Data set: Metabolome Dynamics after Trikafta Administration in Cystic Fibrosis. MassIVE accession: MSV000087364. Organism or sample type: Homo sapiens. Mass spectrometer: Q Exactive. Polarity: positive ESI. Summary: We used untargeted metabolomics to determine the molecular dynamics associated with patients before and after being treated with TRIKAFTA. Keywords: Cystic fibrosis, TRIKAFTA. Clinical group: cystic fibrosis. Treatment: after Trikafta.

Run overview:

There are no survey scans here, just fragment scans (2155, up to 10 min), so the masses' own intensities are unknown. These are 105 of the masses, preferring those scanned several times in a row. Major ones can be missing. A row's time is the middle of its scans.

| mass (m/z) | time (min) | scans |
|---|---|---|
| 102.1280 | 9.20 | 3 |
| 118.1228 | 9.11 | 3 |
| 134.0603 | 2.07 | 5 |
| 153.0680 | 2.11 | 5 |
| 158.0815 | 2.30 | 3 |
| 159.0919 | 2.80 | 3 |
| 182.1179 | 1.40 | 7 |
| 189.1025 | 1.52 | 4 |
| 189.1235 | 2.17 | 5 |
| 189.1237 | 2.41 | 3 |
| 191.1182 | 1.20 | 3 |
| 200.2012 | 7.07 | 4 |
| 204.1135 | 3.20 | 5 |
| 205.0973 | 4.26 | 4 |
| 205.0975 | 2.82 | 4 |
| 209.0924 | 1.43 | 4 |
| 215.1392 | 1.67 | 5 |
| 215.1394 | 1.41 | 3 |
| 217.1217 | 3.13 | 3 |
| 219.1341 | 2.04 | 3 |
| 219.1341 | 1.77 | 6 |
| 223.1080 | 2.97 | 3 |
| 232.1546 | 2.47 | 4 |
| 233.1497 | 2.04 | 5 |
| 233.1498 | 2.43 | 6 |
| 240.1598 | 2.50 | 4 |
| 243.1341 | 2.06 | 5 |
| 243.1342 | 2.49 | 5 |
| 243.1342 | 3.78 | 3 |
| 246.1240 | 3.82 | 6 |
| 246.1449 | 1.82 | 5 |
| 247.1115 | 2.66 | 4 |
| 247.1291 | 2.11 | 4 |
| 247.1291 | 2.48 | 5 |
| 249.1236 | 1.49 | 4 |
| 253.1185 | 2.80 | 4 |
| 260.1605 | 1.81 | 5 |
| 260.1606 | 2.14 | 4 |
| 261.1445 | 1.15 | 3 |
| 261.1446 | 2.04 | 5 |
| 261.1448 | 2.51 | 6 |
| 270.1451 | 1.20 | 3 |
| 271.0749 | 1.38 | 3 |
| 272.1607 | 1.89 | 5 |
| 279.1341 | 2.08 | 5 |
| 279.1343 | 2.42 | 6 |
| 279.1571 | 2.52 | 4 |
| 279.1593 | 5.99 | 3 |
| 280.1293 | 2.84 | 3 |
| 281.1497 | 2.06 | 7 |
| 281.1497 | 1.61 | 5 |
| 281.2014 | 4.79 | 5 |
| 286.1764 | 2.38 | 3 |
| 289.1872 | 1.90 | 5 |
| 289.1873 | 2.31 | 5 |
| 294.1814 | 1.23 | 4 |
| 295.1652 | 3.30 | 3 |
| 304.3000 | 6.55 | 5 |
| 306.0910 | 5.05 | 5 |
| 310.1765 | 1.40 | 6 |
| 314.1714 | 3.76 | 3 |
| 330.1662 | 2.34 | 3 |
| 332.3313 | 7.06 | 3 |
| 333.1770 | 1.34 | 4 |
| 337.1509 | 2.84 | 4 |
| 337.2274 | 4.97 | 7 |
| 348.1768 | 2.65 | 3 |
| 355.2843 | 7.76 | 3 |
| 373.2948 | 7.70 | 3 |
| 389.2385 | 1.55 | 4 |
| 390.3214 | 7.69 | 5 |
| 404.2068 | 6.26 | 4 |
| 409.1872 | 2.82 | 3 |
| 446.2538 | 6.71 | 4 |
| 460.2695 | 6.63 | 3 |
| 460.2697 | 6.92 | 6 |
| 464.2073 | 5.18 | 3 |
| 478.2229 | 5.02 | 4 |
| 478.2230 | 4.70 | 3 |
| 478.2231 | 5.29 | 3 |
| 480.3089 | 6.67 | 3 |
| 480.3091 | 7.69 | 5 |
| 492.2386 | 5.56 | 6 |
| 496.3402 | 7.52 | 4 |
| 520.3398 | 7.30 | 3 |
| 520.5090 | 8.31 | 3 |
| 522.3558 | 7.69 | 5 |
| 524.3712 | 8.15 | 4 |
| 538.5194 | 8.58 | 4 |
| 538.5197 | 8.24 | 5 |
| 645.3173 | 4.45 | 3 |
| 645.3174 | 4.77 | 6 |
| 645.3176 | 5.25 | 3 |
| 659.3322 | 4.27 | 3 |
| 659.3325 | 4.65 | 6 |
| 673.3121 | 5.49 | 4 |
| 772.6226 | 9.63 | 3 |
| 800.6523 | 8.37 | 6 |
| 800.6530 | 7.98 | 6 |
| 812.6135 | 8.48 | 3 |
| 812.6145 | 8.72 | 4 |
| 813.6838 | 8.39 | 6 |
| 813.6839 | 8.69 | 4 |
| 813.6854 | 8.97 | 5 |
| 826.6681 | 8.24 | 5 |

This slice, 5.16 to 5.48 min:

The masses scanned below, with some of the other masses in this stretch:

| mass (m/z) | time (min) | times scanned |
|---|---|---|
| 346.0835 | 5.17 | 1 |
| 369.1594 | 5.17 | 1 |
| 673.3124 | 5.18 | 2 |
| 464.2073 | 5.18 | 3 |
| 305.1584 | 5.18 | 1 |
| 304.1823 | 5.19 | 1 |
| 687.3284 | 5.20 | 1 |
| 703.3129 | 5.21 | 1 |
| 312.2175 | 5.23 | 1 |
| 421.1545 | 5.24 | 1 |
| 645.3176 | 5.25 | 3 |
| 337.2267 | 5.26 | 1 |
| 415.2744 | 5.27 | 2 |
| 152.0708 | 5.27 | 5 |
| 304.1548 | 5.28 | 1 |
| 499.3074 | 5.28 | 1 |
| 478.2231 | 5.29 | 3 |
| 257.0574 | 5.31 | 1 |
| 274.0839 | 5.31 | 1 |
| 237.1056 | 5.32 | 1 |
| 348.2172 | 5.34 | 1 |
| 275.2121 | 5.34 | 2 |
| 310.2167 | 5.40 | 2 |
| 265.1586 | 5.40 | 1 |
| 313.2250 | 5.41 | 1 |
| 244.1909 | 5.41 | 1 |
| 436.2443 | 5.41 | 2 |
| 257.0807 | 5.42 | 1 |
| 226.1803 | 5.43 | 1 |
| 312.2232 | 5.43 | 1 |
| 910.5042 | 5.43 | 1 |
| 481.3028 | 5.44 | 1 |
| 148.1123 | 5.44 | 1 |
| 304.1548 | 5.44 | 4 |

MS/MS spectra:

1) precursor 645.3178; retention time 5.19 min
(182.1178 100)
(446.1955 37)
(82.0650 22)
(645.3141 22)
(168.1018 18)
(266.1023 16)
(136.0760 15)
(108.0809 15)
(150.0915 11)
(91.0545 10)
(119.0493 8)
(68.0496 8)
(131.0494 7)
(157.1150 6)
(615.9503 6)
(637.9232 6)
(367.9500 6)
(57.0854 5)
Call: Likely formula C37H44N2O8 ([M+H]+, ion C37H45N2O8+). Estimated probability 0.94.
Peaks: 68.0496: C4H6N+ | 82.0650: C5H8N+ | 91.0545: C7H7+ | 108.0809: C7H10N+ | 119.0493: C8H7O+ | 131.0494: C9H7O+ | 136.0760: C8H10NO+ | 150.0915: C9H12NO+ | 168.1018: C9H14NO2+ | 182.1178: C10H16NO2+ | 266.1023: C13H16NO5+ | 446.1955: C27H28NO5+ | 645.3141: precursor
Candidates for C37H44N2O8 [M+H]+, with the chance of each: COC(=O)C1C(OC(=O)C2C(c3ccccc3)C(C(=O)OC3CC4CCC(C3C(=O)O)N4C)C2c2ccccc2)CC2CCC1N2C (in silico): 0.08 | COC(=O)C1C2CCC(CC1OC(=O)C1C(c3ccccc3)C(C(=O)OC3CC4CCC(C3C(=O)OC)N4C)C1c1ccccc1)N2 (in silico): 0.04 | not listed: 0.88

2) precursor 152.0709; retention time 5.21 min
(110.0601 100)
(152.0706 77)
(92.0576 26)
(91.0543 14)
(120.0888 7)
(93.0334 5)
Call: Composition C8H10NO2+; not identified further. Estimated probability 1.00.
Peaks: 91.0543: C7H7+ | 93.0334: C6H5O+ | 110.0601: C6H8NO+ | 152.0706: precursor

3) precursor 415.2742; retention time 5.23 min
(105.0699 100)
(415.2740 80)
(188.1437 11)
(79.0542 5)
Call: Likely formula C28H34N2O ([M+H]+, ion C28H35N2O+). Estimated probability 0.81.
Peaks: 79.0542: C6H7+ | 105.0699: C8H9+ | 188.1437: C13H18N+ | 415.2740: precursor

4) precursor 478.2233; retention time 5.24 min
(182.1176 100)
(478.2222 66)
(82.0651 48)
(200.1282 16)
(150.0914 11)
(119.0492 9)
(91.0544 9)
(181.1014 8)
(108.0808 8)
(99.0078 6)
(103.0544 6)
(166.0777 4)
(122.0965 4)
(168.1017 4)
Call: Composition C28H32NO6+; not identified further. Estimated probability 0.96.
Peaks: 82.0651: C5H8N+ | 91.0544: C7H7+ | 99.0078: C4H3O3+ | 103.0544: C8H7+ | 108.0808: C7H10N+ | 119.0492: C8H7O+ | 122.0965: C8H12N+ | 150.0914: C9H12NO+ | 168.1017: C9H14NO2+ | 181.1014: C14H13+ | 182.1176: C10H16NO2+ | 200.1282: C10H18NO3+ | 478.2222: precursor

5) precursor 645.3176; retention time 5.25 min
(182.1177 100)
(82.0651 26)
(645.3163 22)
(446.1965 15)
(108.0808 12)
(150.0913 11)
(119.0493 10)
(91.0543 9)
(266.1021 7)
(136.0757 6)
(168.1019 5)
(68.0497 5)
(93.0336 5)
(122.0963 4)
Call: Likely formula C37H44N2O8 ([M+H]+, ion C37H45N2O8+). Estimated probability 0.96.
Peaks: 68.0497: C4H6N+ | 82.0651: C5H8N+ | 91.0543: C7H7+ | 93.0336: C6H5O+ | 108.0808: C7H10N+ | 119.0493: C8H7O+ | 122.0963: C8H12N+ | 136.0757: C8H10NO+ | 150.0913: C9H12NO+ | 168.1019: C9H14NO2+ | 182.1177: C10H16NO2+ | 266.1021: C13H16NO5+ | 446.1965: C27H28NO5+ | 645.3163: precursor
Candidates for C37H44N2O8 [M+H]+, with the chance of each: COC(=O)C1C(OC(=O)C2C(c3ccccc3)C(C(=O)OC3CC4CCC(C3C(=O)O)N4C)C2c2ccccc2)CC2CCC1N2C (in silico): 0.08 | COC(=O)C1C2CCC(CC1OC(=O)C1C(c3ccccc3)C(C(=O)OC3CC4CCC(C3C(=O)OC)N4C)C1c1ccccc1)N2 (in silico): 0.04 | not listed: 0.88

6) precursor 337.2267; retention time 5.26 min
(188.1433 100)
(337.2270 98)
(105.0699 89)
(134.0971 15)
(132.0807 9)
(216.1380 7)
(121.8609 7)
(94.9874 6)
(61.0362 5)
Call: Level 2: C22H28N2O | [M+H]+ | N(C(=O)CC)(c1ccccc1)C1CCN(CCc2ccccc2)CC1.
Peaks: 105.0699: C8H9+ | 132.0807: C9H10N+ | 134.0971: C9H12N+ | 188.1433: C13H18N+ | 216.1380: C14H18NO+ | 337.2270: precursor

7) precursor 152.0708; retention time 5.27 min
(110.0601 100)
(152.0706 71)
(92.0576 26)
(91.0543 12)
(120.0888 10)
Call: Likely formula C8H9NO2 ([M+H]+, ion C8H10NO2+). Estimated probability 0.97.
Peaks: 91.0543: C7H7+ | 110.0601: C6H8NO+ | 152.0706: precursor
Candidates for C8H9NO2 [M+H]+, with the chance of each: Acetaminophen, CC(=O)Nc1ccc(O)cc1: 0.48 | 3-Acetamidophenol, CC(=O)Nc1cccc(O)c1: 0.06 | not listed: 0.46

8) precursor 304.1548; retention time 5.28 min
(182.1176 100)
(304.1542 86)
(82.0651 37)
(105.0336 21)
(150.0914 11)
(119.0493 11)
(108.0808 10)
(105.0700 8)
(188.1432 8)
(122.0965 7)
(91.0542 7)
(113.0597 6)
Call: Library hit: Cocaine; C17H21NO4; [M+H]+; COC(=O)C1C(OC(=O)c2ccccc2)CC2CCC1N2C. Compound class: Benzenoids / Benzene and substituted derivatives.
Peaks: 82.0651: C5H8N+ | 91.0542: C7H7+ | 105.0336: C7H5O+ benzoyl | 108.0808: C7H10N+ | 119.0493: C8H7O+ | 122.0965: C8H12N+ | 150.0914: C9H12NO+ | 182.1176: C10H16NO2+ | 304.1542: precursor

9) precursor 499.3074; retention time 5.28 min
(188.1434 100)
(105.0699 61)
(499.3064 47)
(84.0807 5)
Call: Composition C31H39N4O2+; not identified further. Estimated probability 0.91.
Peaks: 84.0807: C5H10N+ | 105.0699: C8H9+ | 188.1434: C13H18N+ | 499.3064: precursor

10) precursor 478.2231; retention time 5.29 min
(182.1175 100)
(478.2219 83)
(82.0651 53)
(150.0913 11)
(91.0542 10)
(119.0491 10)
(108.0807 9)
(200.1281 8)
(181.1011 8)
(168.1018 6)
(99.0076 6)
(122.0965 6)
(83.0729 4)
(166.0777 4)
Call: Composition C28H32NO6+; not identified further. Estimated probability 0.98. Likely class: Tropane alkaloids.
Peaks: 82.0651: C5H8N+ | 91.0542: C7H7+ | 99.0076: C4H3O3+ | 108.0807: C7H10N+ | 119.0491: C8H7O+ | 122.0965: C8H12N+ | 150.0913: C9H12NO+ | 168.1018: C9H14NO2+ | 181.1011: C14H13+ | 182.1175: C10H16NO2+ | 200.1281: C10H18NO3+ | 478.2219: precursor

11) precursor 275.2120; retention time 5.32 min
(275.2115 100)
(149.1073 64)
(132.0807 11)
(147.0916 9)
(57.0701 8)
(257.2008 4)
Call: Likely formula C17H26N2O ([M+H]+, ion C17H27N2O+). Estimated probability 0.99. Likely class: Pyridines and derivatives.
Peaks: 57.0701: C4H9+ | 132.0807: C9H10N+ | 147.0916: C9H11N2+ | 149.1073: C9H13N2+ | 257.2008: C17H25N2+ | 275.2115: precursor
Candidates for C17H26N2O [M+H]+, with the chance of each: N-Octanoylnornicotine, CCCCCCCC(=O)N1CCCC1c1cccnc1: 0.25 | 6-methyl-1-[(2S)-2-pyridin-3-ylpyrrolidin-1-yl]heptan-1-one, CC(C)CCCCC(=O)N1CCCC1c1cccnc1: 0.03 | not listed: 0.72

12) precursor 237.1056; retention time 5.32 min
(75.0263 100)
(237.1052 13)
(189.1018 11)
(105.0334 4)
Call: Likely formula C12H16N2OS ([M+H]+, ion C12H17N2OS+). Estimated probability 0.87.
Peaks: 75.0263: C3H7S+ | 105.0334: C7H5O+ | 189.1018: C11H13N2O+ | 237.1052: precursor
Candidates for C12H16N2OS [M+H]+, with the chance of each: 1-(2-methylsulfanylethyl)-4-phenylimidazolidin-2-one, CSCCN1CC(c2ccccc2)NC1=O: 0.06 | COc1ccc(C#N)c(N(C)CCSC)c1: 0.04 | not listed: 0.90

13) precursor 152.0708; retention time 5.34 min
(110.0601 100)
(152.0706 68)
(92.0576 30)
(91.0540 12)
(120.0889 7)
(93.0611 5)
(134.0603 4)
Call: Likely formula C8H9NO2 ([M+H]+, ion C8H10NO2+). Estimated probability 0.96.
Peaks: 91.0540: C7H7+ | 110.0601: C6H8NO+ | 134.0603: C8H8NO+ | 152.0706: precursor
Candidates for C8H9NO2 [M+H]+, with the chance of each: Acetaminophen, CC(=O)Nc1ccc(O)cc1: 0.46 | 3-Acetamidophenol, CC(=O)Nc1cccc(O)c1: 0.05 | N-[(E)-2-(furan-3-yl)ethenyl]acetamide, CC(=O)NC=Cc1ccoc1: 0.04 | not listed: 0.45

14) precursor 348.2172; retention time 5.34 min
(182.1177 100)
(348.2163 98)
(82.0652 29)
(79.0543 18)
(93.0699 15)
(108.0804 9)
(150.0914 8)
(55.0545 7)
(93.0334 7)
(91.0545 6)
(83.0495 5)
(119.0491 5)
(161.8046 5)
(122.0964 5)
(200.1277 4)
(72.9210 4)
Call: Composition C20H30NO4+; not identified further. Estimated probability 0.99.
Peaks: 55.0545: C4H7+ | 79.0543: C6H7+ | 82.0652: C5H8N+ | 83.0495: C5H7O+ | 91.0545: C7H7+ | 93.0334: C6H5O+ | 93.0699: C7H9+ | 108.0804: C7H10N+ | 119.0491: C8H7O+ | 122.0964: C8H12N+ | 150.0914: C9H12NO+ | 182.1177: C10H16NO2+ | 200.1277: C10H18NO3+ | 348.2163: precursor

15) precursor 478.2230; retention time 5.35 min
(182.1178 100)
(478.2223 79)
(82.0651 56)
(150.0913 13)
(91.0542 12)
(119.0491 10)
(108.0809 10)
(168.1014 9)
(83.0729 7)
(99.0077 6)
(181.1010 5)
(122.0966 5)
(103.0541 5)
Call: Composition C28H32NO6+; not identified further. Estimated probability 0.98. Likely class: Tropane alkaloids.
Peaks: 82.0651: C5H8N+ | 91.0542: C7H7+ | 99.0077: C4H3O3+ | 103.0541: C8H7+ | 108.0809: C7H10N+ | 119.0491: C8H7O+ | 122.0966: C8H12N+ | 150.0913: C9H12NO+ | 168.1014: C9H14NO2+ | 181.1010: C14H13+ | 182.1178: C10H16NO2+ | 478.2223: precursor

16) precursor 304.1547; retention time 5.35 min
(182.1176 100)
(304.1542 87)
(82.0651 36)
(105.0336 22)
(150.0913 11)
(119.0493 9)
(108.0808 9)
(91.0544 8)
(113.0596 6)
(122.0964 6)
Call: Cocaine, C17H21NO4, [M+H]+, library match (level 2). SMILES COC(=O)C1C(OC(=O)c2ccccc2)CC2CCC1N2C. (Benzenoids > Benzene and substituted derivatives).
Peaks: 82.0651: C5H8N+ | 91.0544: C7H7+ | 105.0336: C7H5O+ benzoyl | 108.0808: C7H10N+ | 119.0493: C8H7O+ | 122.0964: C8H12N+ | 150.0913: C9H12NO+ | 182.1176: C10H16NO2+ | 304.1542: precursor

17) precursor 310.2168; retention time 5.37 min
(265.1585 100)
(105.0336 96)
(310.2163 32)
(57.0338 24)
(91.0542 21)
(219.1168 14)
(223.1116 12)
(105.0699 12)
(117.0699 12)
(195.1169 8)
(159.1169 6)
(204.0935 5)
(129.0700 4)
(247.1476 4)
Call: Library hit: Methadone; C21H27NO; [M+H]+; CCC(=O)C(CC(C)N(C)C)(c1ccccc1)c1ccccc1. (Benzenoids > Benzene and substituted derivatives).
Peaks: 57.0338: C3H5O+ | 91.0542: C7H7+ | 105.0336: C7H5O+ | 117.0699: C9H9+ | 129.0700: C10H9+ | 159.1169: C12H15+ | 195.1169: C15H15+ | 223.1116: C16H15O+ | 247.1476: C19H19+ | 265.1585: C19H21O+ | 310.2163: precursor

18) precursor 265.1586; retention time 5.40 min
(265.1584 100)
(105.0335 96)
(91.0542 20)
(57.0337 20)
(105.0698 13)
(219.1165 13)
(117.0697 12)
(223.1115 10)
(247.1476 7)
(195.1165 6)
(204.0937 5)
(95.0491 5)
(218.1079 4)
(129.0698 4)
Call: Composition C19H21O+; not identified further. Estimated probability 0.99.
Peaks: 57.0337: C3H5O+ | 91.0542: C7H7+ | 95.0491: C6H7O+ | 105.0335: C7H5O+ | 105.0698: C8H9+ | 117.0697: C9H9+ | 129.0698: C10H9+ | 195.1165: C15H15+ | 219.1165: C17H15+ | 223.1115: C16H15O+ | 247.1476: C19H19+ | 265.1584: precursor

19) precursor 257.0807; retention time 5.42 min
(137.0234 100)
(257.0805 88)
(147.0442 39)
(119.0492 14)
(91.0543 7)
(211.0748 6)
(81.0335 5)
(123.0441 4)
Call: [M+H]+, C15H12O4, O=C(C=Cc1ccc(O)cc1)c1ccc(O)cc1O, isoliquiritigenin [level 2] Alternative with the same formula: Liquiritigenin (O=C1CC(c2ccc(O)cc2)Oc2cc(O)ccc21). Belongs to Phenylpropanoids and polyketides > Linear 1,3-diarylpropanoids.
Peaks: 81.0335: C5H5O+ | 91.0543: C7H7+ | 119.0492: C8H7O+ | 123.0441: C7H7O2+ | 137.0234: C7H5O3+ | 147.0442: C9H7O2+ | 211.0748: C14H11O2+ | 257.0805: precursor

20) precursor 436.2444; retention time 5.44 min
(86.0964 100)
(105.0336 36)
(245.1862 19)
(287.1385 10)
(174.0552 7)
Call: Likely formula C22H33N3O6 ([M+H]+, ion C22H34N3O6+). Estimated probability 0.99. Likely class: Polypeptides.
Peaks: 86.0964: C5H12N+ | 105.0336: C7H5O+ | 174.0552: C10H8NO2+ | 245.1862: C12H25N2O3+ | 287.1385: C16H19N2O3+
Candidates for C22H33N3O6 [M+H]+, with the chance of each: CC(C)CC(NC(=O)C(CC(C)C)NC(=O)C(CO)NC(=O)c1ccccc1)C(=O)O (in silico): 0.13 | not listed: 0.87

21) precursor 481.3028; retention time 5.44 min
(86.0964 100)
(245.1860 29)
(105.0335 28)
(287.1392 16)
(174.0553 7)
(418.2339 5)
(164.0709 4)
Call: By mass alone: 86.0964 C5H12N+. Commonly read as 86.0964 (leucine or isoleucine immonium), though other structures fit. Formula candidates: C24H41N4O6+ 0.11. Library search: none.

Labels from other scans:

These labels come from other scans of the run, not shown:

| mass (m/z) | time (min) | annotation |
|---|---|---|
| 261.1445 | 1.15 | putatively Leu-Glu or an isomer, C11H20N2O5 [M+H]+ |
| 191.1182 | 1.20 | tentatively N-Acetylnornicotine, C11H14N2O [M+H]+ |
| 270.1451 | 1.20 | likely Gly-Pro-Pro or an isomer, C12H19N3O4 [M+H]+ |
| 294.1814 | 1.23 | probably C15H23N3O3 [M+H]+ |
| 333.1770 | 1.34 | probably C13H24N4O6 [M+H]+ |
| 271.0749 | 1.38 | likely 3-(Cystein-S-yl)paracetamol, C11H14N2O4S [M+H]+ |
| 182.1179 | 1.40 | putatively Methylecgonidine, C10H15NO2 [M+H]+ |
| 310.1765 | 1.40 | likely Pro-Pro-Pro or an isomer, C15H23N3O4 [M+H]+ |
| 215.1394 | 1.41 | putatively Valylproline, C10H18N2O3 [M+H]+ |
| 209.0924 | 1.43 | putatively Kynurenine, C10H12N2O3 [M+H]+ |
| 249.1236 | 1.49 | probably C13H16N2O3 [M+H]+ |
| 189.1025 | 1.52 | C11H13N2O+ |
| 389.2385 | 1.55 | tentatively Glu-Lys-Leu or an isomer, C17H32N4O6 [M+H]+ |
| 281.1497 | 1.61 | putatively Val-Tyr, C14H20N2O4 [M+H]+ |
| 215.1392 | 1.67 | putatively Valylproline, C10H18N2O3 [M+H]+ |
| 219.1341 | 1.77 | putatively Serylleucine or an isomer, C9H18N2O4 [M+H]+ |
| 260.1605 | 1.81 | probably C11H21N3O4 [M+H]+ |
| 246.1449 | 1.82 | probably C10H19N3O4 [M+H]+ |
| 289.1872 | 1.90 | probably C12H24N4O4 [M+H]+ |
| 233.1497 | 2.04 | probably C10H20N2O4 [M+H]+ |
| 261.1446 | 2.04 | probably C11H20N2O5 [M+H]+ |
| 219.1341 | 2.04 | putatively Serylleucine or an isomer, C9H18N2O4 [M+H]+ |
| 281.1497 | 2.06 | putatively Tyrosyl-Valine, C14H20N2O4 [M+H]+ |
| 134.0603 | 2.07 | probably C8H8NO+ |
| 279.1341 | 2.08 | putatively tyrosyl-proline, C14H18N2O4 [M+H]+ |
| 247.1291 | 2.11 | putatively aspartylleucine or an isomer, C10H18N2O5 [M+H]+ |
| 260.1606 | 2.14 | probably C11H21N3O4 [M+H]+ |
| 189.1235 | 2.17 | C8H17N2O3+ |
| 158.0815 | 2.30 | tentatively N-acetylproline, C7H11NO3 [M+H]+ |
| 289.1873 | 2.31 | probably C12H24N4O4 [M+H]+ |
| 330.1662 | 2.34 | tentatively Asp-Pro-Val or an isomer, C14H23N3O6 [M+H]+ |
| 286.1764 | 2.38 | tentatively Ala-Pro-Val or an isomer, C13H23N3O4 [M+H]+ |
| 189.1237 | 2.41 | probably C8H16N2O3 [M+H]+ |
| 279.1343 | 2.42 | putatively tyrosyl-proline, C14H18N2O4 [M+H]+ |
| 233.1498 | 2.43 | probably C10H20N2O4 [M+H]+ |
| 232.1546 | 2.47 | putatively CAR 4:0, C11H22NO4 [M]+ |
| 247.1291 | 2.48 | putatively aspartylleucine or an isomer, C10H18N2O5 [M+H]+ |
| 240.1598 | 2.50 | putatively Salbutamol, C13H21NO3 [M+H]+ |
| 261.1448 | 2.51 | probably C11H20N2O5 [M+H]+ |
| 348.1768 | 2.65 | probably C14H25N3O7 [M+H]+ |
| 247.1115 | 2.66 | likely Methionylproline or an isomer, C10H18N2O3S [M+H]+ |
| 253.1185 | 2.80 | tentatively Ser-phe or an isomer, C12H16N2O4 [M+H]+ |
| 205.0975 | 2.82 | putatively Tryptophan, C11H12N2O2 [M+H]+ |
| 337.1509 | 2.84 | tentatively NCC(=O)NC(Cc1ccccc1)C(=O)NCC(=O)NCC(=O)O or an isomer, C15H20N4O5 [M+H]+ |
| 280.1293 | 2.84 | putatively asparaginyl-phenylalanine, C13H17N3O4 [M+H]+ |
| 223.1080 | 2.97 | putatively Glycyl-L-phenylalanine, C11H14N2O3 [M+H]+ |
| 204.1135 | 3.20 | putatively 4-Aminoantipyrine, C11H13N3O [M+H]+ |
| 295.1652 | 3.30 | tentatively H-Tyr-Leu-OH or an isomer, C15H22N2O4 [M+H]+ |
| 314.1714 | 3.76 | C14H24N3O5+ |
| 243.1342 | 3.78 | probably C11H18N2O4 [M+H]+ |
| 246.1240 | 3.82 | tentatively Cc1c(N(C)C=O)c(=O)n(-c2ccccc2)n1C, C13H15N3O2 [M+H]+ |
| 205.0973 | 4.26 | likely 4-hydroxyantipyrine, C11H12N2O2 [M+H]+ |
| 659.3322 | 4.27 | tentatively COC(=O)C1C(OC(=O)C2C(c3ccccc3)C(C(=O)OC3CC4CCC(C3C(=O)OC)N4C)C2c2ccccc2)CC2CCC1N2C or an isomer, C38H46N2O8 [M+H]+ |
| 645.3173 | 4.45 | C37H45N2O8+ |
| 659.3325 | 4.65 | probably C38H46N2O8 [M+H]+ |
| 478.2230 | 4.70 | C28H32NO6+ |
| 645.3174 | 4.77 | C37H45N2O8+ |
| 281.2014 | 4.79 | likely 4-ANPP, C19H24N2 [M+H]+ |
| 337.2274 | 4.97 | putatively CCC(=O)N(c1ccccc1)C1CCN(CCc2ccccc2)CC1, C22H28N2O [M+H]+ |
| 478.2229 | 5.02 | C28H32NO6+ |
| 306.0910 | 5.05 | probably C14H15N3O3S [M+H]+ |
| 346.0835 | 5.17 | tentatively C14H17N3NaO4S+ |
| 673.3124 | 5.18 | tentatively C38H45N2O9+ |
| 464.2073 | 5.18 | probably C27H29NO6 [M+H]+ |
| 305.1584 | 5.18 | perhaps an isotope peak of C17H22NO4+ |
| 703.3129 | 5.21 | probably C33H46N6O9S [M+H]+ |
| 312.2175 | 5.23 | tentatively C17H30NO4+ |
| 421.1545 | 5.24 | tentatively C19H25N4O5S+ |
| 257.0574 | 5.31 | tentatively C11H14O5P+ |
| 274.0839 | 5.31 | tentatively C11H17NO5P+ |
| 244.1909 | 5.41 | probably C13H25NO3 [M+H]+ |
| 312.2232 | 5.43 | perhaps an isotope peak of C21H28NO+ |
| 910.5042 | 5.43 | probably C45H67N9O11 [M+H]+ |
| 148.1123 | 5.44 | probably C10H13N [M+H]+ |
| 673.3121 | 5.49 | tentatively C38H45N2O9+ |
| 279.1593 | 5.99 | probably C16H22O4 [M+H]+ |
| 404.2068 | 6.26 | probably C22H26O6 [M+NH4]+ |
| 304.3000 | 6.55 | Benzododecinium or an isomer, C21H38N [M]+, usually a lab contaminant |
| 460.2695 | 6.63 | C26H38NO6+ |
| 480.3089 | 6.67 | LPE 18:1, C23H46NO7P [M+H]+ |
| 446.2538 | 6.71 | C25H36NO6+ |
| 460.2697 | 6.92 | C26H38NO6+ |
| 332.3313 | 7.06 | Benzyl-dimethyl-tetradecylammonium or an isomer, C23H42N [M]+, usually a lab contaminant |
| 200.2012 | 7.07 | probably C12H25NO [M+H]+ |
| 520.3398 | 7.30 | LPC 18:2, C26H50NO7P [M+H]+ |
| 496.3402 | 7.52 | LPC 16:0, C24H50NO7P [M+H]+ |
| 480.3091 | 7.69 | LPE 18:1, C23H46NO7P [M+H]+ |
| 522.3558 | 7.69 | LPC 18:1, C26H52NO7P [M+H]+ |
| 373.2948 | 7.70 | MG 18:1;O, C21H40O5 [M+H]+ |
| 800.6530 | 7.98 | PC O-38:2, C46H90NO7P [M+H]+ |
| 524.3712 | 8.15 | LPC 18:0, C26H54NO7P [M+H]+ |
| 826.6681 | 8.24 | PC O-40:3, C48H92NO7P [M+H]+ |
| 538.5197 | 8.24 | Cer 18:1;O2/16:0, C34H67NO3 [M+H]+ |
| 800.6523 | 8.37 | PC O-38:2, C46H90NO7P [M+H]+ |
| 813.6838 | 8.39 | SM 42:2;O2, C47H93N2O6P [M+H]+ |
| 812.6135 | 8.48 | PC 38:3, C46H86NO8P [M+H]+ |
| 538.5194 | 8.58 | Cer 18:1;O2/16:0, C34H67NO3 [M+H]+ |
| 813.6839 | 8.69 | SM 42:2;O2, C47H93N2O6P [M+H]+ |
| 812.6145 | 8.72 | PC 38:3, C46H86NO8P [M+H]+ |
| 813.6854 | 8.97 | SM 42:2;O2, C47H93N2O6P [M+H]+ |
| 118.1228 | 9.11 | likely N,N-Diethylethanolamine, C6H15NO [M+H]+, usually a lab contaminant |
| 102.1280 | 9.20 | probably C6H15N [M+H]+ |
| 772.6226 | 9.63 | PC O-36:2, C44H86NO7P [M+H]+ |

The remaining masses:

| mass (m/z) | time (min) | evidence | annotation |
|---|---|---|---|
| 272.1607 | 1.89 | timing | probably [M+H-NH3]+ of the molecule that gives 289.1872 (C12H24N4O4) |
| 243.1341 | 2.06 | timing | probably [M+H-NH3]+ of the molecule that gives 260.1606 (C11H21N3O4) |
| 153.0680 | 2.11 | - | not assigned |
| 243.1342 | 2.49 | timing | probably [M+H-H2O]+ of the molecule that gives 261.1448 (C11H20N2O5) |
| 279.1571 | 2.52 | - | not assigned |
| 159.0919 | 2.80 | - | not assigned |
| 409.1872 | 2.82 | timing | probably [2M+H]+ of the molecule that gives 205.0975 (putatively Tryptophan) |
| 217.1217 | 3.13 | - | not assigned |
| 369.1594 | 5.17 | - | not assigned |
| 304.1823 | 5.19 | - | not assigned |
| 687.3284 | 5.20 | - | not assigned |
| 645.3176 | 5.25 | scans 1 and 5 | probably C37H44N2O8 [M+H]+ |
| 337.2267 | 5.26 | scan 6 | putatively CCC(=O)N(c1ccccc1)C1CCN(CCc2ccccc2)CC1, C22H28N2O [M+H]+ |
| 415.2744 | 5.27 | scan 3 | probably C28H34N2O [M+H]+ |
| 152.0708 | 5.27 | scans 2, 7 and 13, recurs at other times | probably C8H9NO2 [M+H]+ (perhaps background, or a peak's tail) |
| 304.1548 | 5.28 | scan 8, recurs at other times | putatively Cocaine, C17H21NO4 [M+H]+ (perhaps background, or a peak's tail) |
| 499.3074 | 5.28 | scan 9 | C31H39N4O2+ |
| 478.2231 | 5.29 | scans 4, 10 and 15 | C28H32NO6+ |
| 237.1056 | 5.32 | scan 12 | probably C12H16N2OS [M+H]+ |
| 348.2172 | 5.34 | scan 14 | C20H30NO4+ |
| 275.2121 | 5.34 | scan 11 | probably C17H26N2O [M+H]+ |
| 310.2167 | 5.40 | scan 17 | putatively Methadone, C21H27NO [M+H]+ |
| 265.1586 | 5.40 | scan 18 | C19H21O+ |
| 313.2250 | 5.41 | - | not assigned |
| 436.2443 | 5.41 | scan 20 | probably C22H33N3O6 [M+H]+ |
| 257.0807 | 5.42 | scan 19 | putatively isoliquiritigenin or an isomer, C15H12O4 [M+H]+ |
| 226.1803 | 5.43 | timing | probably [M+H-H2O]+ of the molecule that gives 244.1909 (C13H25NO3) |
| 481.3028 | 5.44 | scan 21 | not assigned |
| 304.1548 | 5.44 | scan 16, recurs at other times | putatively Cocaine, C17H21NO4 [M+H]+ (perhaps background, or a peak's tail) |
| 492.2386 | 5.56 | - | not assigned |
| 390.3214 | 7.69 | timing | probably [M+NH4]+ of the molecule that gives 373.2948 (MG 18:1;O) |
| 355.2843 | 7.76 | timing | probably [M+H-H2O]+ of the molecule that gives 373.2948 (MG 18:1;O) |
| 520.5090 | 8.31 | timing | probably [M+H-H2O]+ of the molecule that gives 538.5197 (Cer 18:1;O2/16:0) |

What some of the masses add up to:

- At 1.90 min, 2 masses probably come from one molecule, C12H24N4O4: 289.1872 [M+H]+ and 272.1607 [M+H-NH3]+.
- At 2.14 min, 2 masses probably come from one molecule, C11H21N3O4: 260.1606 [M+H]+ and 243.1341 [M+H-NH3]+.
- At 2.51 min, 2 masses probably come from one molecule, C11H20N2O5: 261.1448 [M+H]+ and 243.1342 [M+H-H2O]+.
- At 2.82 min, 2 masses probably come from one molecule, putatively Tryptophan (C11H12N2O2): 205.0975 [M+H]+ and 409.1872 [2M+H]+.
- At 5.41 min, 2 masses probably come from one molecule, C13H25NO3: 244.1909 [M+H]+ and 226.1803 [M+H-H2O]+.
- At 7.70 min, 3 masses probably come from one molecule, MG 18:1;O (C21H40O5): 373.2948 [M+H]+, 390.3214 [M+NH4]+ and 355.2843 [M+H-H2O]+.
- At 8.24 min, 2 masses probably come from one molecule, Cer 18:1;O2/16:0 (C34H67NO3): 538.5197 [M+H]+ and 520.5090 [M+H-H2O]+.